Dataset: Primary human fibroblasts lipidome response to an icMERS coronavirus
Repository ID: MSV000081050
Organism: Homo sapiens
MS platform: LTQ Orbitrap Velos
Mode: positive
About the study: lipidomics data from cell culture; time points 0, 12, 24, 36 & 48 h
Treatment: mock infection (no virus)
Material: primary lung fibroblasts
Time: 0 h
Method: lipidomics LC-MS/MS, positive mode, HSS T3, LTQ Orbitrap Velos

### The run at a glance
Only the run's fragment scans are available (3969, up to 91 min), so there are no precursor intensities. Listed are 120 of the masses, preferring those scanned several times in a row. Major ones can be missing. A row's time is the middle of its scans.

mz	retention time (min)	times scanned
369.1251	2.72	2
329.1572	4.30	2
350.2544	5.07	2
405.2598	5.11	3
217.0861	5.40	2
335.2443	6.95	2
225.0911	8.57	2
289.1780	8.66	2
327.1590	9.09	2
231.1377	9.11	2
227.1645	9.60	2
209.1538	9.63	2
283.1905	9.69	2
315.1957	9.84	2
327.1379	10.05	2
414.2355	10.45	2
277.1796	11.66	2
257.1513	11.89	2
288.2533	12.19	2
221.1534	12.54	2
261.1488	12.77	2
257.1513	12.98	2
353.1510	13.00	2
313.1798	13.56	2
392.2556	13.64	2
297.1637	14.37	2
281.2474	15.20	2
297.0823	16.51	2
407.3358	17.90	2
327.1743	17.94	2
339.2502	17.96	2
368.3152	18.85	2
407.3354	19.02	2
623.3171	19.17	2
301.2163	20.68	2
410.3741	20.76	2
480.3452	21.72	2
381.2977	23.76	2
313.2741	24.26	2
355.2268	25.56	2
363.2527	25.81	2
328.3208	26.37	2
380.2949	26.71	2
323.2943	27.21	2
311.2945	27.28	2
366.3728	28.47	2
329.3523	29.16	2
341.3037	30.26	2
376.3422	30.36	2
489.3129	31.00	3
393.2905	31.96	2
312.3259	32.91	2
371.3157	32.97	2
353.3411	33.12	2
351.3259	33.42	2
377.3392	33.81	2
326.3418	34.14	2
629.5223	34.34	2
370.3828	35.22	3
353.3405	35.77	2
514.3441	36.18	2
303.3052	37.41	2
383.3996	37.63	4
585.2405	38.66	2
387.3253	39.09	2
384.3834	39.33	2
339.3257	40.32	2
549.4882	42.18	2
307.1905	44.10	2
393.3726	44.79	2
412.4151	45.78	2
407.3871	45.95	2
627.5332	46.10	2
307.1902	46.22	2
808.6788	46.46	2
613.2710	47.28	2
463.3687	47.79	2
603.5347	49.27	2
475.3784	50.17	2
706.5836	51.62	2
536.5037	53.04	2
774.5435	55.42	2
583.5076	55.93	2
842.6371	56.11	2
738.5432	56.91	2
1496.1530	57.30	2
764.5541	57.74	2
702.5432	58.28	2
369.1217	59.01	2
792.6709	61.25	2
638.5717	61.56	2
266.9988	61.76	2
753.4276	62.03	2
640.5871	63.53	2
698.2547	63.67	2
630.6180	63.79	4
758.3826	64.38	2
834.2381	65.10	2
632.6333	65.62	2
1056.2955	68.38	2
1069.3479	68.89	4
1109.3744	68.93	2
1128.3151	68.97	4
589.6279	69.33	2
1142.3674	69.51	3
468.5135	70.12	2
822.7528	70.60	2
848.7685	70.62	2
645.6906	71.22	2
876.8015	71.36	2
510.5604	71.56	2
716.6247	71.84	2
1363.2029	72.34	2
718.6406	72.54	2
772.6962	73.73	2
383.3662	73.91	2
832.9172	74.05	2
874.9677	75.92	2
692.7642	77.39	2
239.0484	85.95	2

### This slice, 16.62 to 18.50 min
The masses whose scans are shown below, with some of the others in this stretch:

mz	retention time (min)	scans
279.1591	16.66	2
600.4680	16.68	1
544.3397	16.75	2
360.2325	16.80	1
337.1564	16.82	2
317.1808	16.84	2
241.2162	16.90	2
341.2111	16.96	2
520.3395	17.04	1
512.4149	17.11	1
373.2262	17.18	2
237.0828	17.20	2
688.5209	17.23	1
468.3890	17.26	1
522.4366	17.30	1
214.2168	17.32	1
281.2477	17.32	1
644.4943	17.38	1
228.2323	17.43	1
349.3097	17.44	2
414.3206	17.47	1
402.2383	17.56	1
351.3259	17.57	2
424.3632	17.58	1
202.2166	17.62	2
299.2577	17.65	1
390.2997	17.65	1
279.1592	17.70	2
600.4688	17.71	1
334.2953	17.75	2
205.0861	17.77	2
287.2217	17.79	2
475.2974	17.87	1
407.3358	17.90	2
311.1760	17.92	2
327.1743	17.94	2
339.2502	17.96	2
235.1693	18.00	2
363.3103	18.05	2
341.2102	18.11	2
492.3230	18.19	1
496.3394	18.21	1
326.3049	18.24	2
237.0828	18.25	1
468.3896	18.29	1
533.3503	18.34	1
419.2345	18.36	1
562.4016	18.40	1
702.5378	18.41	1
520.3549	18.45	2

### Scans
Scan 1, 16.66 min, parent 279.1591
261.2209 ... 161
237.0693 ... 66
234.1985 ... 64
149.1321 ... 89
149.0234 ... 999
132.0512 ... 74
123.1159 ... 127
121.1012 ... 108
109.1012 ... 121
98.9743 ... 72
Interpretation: C16H23O4+; most likely C16H22O4 as [M+H]+. No structure assigned. Confidence 0.85. Class: Benzene and substituted derivatives. This scan alone may not settle the call.
Chance of each structure for C16H22O4 [M+H]+:
  0.12 Dibutyl phthalate, CCCCOC(=O)c1ccccc1C(=O)OCCCC
  0.88 something else
Peaks:
  m/z 149.1321 C11H17+
  m/z 149.0234 C8H5O3+
  m/z 123.1159 C9H15+
  m/z 121.1012 C9H13+
  m/z 109.1012 C8H13+

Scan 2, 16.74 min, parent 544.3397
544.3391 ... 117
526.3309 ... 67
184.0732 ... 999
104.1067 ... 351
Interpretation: lysophosphatidylcholine; LPC 20:4; C28H50NO7P; [M+H]+.
Peaks:
  m/z 544.3391 C28H51NO7P+ precursor
  m/z 526.3309 C28H49NO6P+
  m/z 184.0732 C5H15NO4P+
  m/z 104.1067 C5H14NO+

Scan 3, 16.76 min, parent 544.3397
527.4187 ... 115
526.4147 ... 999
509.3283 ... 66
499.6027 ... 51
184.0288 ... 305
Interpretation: Composition C28H51NO7P+; not identified further. This scan alone may not settle the call. Some main peaks are unassigned, so the spectrum may be mixed.

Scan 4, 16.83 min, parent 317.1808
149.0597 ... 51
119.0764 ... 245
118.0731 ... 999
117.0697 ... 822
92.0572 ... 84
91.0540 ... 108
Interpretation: Low-mass fragments fit 117.0697 C9H9+, 91.0540 C7H7+. No formula scored well. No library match.

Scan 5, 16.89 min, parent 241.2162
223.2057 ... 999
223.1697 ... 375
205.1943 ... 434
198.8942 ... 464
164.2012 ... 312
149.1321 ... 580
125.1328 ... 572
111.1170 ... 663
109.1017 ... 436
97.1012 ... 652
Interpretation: Composition C15H29O2+; not identified further. Confidence 0.99.
Peaks:
  m/z 223.2057 C15H27O+
  m/z 205.1943 C15H25+
  m/z 125.1328 C9H17+
  m/z 111.1170 C8H15+
  m/z 109.1017 C8H13+
  m/z 97.1012 C7H13+

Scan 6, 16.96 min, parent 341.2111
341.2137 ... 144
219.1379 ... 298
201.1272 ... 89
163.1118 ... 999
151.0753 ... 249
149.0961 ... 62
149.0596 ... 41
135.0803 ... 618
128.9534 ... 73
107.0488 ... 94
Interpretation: Composition C22H29O3+; not identified further. Confidence 1.00.
Peaks:
  m/z 341.2137 C22H29O3+ precursor
  m/z 219.1379 C14H19O2+
  m/z 201.1272 C14H17O+
  m/z 163.1118 C11H15O+
  m/z 151.0753 C9H11O2+
  m/z 149.0961 C10H13O+
  m/z 149.0596 C9H9O2+
  m/z 135.0803 C9H11O+
  m/z 107.0488 C7H7O+

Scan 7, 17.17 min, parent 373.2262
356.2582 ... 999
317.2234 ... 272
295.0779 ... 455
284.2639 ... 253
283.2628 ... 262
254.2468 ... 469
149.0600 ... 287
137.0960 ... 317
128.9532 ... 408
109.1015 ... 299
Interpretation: Low-mass fragments fit 137.0960 C9H13O+, 109.1015 C8H13+. No formula scored well. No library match.

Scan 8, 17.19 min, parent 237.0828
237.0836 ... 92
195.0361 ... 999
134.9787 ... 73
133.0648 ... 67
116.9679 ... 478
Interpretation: Likely inorganic or metal-containing ion. Confidence 0.93.

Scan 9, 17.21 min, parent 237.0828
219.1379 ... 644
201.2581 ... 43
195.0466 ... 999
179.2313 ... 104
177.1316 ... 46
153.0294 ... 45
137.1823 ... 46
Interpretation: Likely inorganic or metal-containing ion. This scan alone may not settle the call. Confidence 0.91.

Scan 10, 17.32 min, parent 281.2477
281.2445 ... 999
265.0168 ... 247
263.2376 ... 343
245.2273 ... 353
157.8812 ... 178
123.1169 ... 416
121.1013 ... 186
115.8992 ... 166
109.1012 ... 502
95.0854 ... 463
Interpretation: Composition C18H33O2+; not identified further. Confidence 0.95.
Peaks:
  m/z 281.2445 C18H33O2+ precursor
  m/z 263.2376 C18H31O+
  m/z 245.2273 C18H29+
  m/z 123.1169 C9H15+
  m/z 121.1013 C9H13+
  m/z 109.1012 C8H13+
  m/z 95.0854 C7H11+

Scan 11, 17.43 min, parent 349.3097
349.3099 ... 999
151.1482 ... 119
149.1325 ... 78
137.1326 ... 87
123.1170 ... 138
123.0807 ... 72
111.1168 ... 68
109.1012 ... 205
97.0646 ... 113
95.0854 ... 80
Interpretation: Composition C23H41O2+; not identified further. Confidence 0.97.
Peaks:
  m/z 349.3099 C23H41O2+ precursor
  m/z 151.1482 C11H19+
  m/z 149.1325 C11H17+
  m/z 137.1326 C10H17+
  m/z 123.1170 C9H15+
  m/z 123.0807 C8H11O+
  m/z 111.1168 C8H15+
  m/z 109.1012 C8H13+
  m/z 97.0646 C6H9O+
  m/z 95.0854 C7H11+

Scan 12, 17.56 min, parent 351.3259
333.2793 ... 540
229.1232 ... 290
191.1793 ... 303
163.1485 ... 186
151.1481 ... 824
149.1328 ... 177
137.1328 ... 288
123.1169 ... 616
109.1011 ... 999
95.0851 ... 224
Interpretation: C23H43O2+; most likely C23H42O2 as [M+H]+. No structure assigned. Confidence 0.77.
Peaks:
  m/z 191.1793 C14H23+
  m/z 163.1485 C12H19+
  m/z 151.1481 C11H19+
  m/z 149.1328 C11H17+
  m/z 137.1328 C10H17+
  m/z 123.1169 C9H15+
  m/z 109.1011 C8H13+
  m/z 95.0851 C7H11+

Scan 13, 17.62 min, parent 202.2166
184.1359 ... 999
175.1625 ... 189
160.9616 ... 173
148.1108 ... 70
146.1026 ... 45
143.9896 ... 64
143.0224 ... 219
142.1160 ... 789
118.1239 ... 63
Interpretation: Best ion formula, uncertain: C12H28NO+. Some main peaks are unassigned, so the spectrum may be mixed.

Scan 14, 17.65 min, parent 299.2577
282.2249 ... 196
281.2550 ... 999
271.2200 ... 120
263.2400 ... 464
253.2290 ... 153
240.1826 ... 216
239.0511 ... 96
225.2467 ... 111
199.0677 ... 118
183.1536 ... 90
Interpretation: Best ion formula, uncertain: C18H35O3+. This ion alone may not settle the call. Some main peaks are unassigned, so the spectrum may be mixed.

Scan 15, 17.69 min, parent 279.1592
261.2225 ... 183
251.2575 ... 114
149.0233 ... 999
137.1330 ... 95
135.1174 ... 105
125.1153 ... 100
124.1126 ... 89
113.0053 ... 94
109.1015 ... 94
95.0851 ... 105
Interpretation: C16H23O4+; most likely C16H22O4 as [M+H]+. No structure assigned. Confidence 0.88. Class: Benzene and substituted derivatives.
Chance of each structure for C16H22O4 [M+H]+:
  0.18 Dibutyl phthalate, CCCCOC(=O)c1ccccc1C(=O)OCCCC
  0.82 something else
Peaks:
  m/z 149.0233 C8H5O3+
  m/z 137.1330 C10H17+
  m/z 135.1174 C10H15+
  m/z 109.1015 C8H13+
  m/z 95.0851 C7H11+

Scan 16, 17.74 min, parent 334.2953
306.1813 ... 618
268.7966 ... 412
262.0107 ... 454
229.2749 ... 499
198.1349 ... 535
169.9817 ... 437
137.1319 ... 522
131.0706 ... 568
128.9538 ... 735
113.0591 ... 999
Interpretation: Best ion formula, uncertain: C18H40NO4+. This scan alone may not settle the call.

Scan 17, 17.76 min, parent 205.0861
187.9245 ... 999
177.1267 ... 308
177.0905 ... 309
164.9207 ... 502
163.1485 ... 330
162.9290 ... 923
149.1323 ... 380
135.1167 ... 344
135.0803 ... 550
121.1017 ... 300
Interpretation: Best ion formula, uncertain: C12H13O3+. The call may need more than this one scan.

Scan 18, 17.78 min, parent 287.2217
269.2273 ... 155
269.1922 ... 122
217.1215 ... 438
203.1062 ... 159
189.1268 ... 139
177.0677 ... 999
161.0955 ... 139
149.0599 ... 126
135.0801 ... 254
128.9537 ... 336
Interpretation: Best ion formula, uncertain: C16H31O4+. This scan alone may not settle the call.

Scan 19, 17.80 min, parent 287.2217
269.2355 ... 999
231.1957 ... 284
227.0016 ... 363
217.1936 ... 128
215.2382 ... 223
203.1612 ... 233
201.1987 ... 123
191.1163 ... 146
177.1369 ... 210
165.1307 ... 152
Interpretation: Best ion formula, uncertain: C16H31O4+. Some main peaks are unassigned, so the spectrum may be mixed.

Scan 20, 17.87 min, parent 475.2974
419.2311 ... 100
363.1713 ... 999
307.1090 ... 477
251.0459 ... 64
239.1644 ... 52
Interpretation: C28H44O4P+; most likely C28H43O4P as [M+H]+. No structure assigned. Confidence 0.97. Class: Organic phosphoric acids and derivatives.
Chance of each structure for C28H43O4P [M+H]+:
  0.35 bis(2,4-ditert-butylphenyl) hydrogen phosphate, CC(C)(C)c1ccc(OP(=O)(O)Oc2ccc(C(C)(C)C)cc2C(C)(C)C)c(C(C)(C)C)c1
  0.65 something else
Peaks:
  m/z 363.1713 C20H28O4P+
  m/z 307.1090 C16H20O4P+
  m/z 251.0459 C12H12O4P+

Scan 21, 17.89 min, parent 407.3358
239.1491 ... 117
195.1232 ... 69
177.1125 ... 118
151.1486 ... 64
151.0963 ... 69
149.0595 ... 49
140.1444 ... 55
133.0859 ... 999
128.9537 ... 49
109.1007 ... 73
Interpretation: C22H47O6+; most likely C22H46O6 as [M+H]+. No structure assigned. Confidence 0.95. Class: Organooxygen compounds.
Peaks:
  m/z 239.1491 C10H23O6+
  m/z 195.1232 C8H19O5+
  m/z 151.1486 C11H19+
  m/z 151.0963 C6H15O4+
  m/z 109.1007 C8H13+

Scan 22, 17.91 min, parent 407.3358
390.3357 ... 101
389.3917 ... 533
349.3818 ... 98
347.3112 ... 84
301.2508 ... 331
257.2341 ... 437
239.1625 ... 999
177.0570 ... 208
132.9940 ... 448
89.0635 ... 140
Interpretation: Best ion formula, uncertain: C22H47O6+. This scan alone may not settle the call. Some main peaks are unassigned, so the spectrum may be mixed.

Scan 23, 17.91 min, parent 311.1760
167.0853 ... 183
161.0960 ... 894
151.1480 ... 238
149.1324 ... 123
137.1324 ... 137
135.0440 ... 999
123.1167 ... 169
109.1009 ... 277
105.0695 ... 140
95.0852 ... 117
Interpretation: Low-mass fragments fit 151.1480 C11H19+, 149.1324 C11H17+, 137.1324 C10H17+, 123.1167 C9H15+, 109.1009 C8H13+, 105.0695 C8H9+, 95.0852 C7H11+. Candidate ion formulas, none certain: C19H23N2O2+, score 0.23. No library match.

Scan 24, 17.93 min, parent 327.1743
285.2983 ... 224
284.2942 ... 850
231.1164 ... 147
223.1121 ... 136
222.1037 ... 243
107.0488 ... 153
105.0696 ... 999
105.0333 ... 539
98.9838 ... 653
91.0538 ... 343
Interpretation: Low-mass fragments fit 107.0488 C7H7O+, 105.0696 C8H9+, 91.0538 C7H7+. No formula scored well. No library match.

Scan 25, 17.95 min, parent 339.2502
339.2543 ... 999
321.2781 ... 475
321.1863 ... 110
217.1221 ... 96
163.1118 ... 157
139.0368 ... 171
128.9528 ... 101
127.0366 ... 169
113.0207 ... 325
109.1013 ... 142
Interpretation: Low-mass fragments fit 109.1013 C8H13+. No formula scored well. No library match.

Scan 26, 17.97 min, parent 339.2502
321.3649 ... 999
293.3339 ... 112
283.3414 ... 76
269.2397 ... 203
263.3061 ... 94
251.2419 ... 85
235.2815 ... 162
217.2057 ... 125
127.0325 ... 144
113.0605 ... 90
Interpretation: Best ion formula, uncertain: C18H36NaO4+. This scan alone may not settle the call. Some main peaks are unassigned, so the spectrum may be mixed.

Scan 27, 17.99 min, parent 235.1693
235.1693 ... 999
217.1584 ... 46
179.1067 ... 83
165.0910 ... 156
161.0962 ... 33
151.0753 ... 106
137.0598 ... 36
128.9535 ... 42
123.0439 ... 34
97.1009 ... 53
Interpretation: Composition C15H23O2+; not identified further. Confidence 1.00.
Peaks:
  m/z 235.1693 C15H23O2+ precursor
  m/z 217.1584 C15H21O+
  m/z 179.1067 C11H15O2+
  m/z 165.0910 C10H13O2+
  m/z 161.0962 C11H13O+
  m/z 151.0753 C9H11O2+
  m/z 137.0598 C8H9O2+
  m/z 123.0439 C7H7O2+
  m/z 97.1009 C7H13+

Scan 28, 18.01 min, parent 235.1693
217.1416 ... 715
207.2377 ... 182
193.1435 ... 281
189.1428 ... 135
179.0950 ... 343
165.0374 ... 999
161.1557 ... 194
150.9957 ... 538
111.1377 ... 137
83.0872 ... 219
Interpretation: Composition C15H23O2+; not identified further. This scan alone may not settle the call. Some main peaks are unassigned, so the spectrum may be mixed.

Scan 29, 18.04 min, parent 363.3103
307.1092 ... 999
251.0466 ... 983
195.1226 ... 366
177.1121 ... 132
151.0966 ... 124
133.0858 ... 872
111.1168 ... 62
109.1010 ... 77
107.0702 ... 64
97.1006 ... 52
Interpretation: Best ion formula, uncertain: C20H43O5+.

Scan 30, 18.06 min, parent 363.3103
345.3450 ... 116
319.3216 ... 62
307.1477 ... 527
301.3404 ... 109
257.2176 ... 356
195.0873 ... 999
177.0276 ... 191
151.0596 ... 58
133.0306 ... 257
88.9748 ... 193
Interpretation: Composition C20H43O5+; not identified further. This scan alone may not settle the call. Some main peaks are unassigned, so the spectrum may be mixed.

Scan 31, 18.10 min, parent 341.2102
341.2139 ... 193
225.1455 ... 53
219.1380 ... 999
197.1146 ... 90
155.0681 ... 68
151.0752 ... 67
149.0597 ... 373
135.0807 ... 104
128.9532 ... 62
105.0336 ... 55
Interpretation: C22H29O3+; most likely C22H28O3 as [M+H]+. No structure assigned. Confidence 0.98.
Peaks:
  m/z 341.2139 C22H29O3+ precursor
  m/z 219.1380 C14H19O2+
  m/z 151.0752 C9H11O2+
  m/z 149.0597 C9H9O2+
  m/z 135.0807 C9H11O+
  m/z 105.0336 C7H5O+

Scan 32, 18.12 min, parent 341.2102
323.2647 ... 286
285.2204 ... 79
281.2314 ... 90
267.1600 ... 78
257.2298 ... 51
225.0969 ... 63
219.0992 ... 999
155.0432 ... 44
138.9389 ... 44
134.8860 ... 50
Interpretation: Composition C22H29O3+; not identified further. This scan alone may not settle the call. Some main peaks are unassigned, so the spectrum may be mixed.

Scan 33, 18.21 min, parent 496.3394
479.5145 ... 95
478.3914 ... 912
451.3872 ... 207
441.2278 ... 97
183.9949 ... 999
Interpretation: Composition C24H51NO7P+; not identified further. Some main peaks are unassigned, so the spectrum may be mixed.

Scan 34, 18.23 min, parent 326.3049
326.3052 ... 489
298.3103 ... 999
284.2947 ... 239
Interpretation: Composition C20H40NO2+; not identified further. Confidence 1.00.
Peaks:
  m/z 326.3052 C20H40NO2+ precursor
  m/z 298.3103 C19H40NO+
  m/z 284.2947 C18H38NO+

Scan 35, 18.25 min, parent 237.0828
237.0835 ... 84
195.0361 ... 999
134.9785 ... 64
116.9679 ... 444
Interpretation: Likely inorganic or metal-containing ion. Confidence 0.93.

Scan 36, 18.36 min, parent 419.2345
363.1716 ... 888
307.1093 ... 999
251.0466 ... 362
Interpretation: [M+H]+ of C24H35O4P; a weak lead is CC(C)(C)c1ccc(OP(=O)(O)Oc2ccccc2C(C)(C)C)c(C(C)(C)C)c1 or something close to it. Confidence 0.50. Class: Organic phosphoric acids and derivatives.
Chance of each structure for C24H35O4P [M+H]+:
  0.11 CC(C)(C)c1ccc(OP(=O)(O)Oc2ccccc2C(C)(C)C)c(C(C)(C)C)c1
  0.05 CC(C)(C)c1ccc(OP(=O)(O)Oc2ccc(C(C)(C)C)cc2C(C)(C)C)cc1 (in silico)
  0.84 something else
Peaks:
  m/z 363.1716 C20H28O4P+
  m/z 307.1093 C16H20O4P+
  m/z 251.0466 C12H12O4P+

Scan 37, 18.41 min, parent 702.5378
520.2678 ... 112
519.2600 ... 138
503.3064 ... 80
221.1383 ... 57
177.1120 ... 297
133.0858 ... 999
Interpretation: C35H76NO12+; most likely C35H72O12 as [M+NH4]+. No structure assigned. Confidence 0.92. Class: Organooxygen compounds.
Chance of each structure for C35H72O12 [M+NH4]+:
  0.13 CCCCCCCCCCCCCOCCOCCOCCOCCOCCOCCOCCOCCOCCOCCOCCO
  0.11 CC(C)CCCCCCCCCCOCCOCCOCCOCCOCCOCCOCCOCCOCCOCCOCCO
  0.76 something else
Peaks:
  m/z 503.3064 C22H47O12+
  m/z 221.1383 C10H21O5+
  m/z 177.1120 C8H17O4+
  m/z 133.0858 C6H13O3+

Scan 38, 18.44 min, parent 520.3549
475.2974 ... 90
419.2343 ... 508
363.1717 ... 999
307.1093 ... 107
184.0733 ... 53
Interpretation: C30H51NO4P+; most likely C30H47O4P as [M+NH4]+. No structure assigned. Confidence 0.75.
Chance of each structure for C30H47O4P [M+NH4]+:
  0.39 bis(2,4-ditert-butylphenyl) ethyl phosphate, CCOP(=O)(Oc1ccc(C(C)(C)C)cc1C(C)(C)C)Oc1ccc(C(C)(C)C)cc1C(C)(C)C
  0.61 something else
Peaks:
  m/z 475.2974 C28H44O4P+
  m/z 419.2343 C24H36O4P+
  m/z 363.1717 C20H28O4P+
  m/z 307.1093 C16H20O4P+
  m/z 184.0733 C5H15NO4P+

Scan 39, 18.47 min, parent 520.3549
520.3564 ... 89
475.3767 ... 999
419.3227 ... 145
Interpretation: Best ion formula, uncertain: C30H51NO4P+. This scan alone may not settle the call.

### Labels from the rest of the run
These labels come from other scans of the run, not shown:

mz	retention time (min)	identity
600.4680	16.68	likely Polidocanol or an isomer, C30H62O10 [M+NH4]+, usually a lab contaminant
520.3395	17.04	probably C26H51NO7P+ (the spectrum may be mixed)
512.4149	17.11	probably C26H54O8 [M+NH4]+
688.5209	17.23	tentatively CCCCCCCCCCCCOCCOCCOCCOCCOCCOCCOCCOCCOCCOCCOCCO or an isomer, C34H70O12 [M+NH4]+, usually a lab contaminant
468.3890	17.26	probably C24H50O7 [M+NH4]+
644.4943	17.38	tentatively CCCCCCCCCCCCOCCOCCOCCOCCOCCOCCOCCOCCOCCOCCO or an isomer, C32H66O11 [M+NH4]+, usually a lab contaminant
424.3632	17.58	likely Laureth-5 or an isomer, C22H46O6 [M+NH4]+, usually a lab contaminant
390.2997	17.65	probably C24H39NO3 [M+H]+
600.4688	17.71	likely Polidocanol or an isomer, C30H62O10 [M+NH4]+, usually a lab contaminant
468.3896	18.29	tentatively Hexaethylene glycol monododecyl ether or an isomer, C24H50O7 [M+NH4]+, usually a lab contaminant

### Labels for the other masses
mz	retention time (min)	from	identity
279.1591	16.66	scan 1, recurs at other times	probably C16H22O4 [M+H]+ (perhaps background, or a peak's tail)
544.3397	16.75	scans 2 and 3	LPC 20:4, C28H50NO7P [M+H]+
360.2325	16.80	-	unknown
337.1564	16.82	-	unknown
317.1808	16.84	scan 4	unknown
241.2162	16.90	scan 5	C15H29O2+
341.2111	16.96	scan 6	C22H29O3+
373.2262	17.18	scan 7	unknown
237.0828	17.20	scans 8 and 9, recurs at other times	probably an inorganic or metal-containing ion (perhaps background, or a peak's tail)
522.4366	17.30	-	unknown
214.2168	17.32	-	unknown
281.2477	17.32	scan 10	C18H33O2+
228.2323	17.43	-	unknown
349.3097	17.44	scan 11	C23H41O2+
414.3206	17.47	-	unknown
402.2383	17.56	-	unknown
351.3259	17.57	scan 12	probably C23H42O2 [M+H]+
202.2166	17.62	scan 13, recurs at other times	tentatively C12H28NO+ (the spectrum may be mixed) (perhaps background, or a peak's tail)
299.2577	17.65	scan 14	tentatively C18H35O3+ (the spectrum may be mixed)
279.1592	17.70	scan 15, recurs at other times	probably C16H22O4 [M+H]+ (perhaps background, or a peak's tail)
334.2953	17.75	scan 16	tentatively C18H40NO4+
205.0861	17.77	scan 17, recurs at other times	tentatively C12H13O3+ (perhaps background, or a peak's tail)
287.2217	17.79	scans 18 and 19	tentatively C16H31O4+
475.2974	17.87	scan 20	probably C28H43O4P [M+H]+
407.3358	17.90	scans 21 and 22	probably C22H46O6 [M+H]+
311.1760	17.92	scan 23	unknown
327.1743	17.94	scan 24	unknown
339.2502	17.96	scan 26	tentatively C18H36NaO4+ (the spectrum may be mixed)
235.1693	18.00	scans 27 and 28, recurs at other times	C15H23O2+ (perhaps background, or a peak's tail)
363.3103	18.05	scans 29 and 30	tentatively C20H43O5+
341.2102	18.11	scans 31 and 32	probably C22H28O3 [M+H]+
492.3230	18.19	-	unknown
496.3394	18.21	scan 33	probably C24H51NO7P+ (the spectrum may be mixed)
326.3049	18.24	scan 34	C20H40NO2+
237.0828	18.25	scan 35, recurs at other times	probably an inorganic or metal-containing ion (perhaps background, or a peak's tail)
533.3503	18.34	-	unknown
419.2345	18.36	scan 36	tentatively CC(C)(C)c1ccc(OP(=O)(O)Oc2ccccc2C(C)(C)C)c(C(C)(C)C)c1 or an isomer, C24H35O4P [M+H]+, usually a lab contaminant
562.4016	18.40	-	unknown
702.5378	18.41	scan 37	probably C35H72O12 [M+NH4]+
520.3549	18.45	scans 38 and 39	probably C30H47O4P [M+NH4]+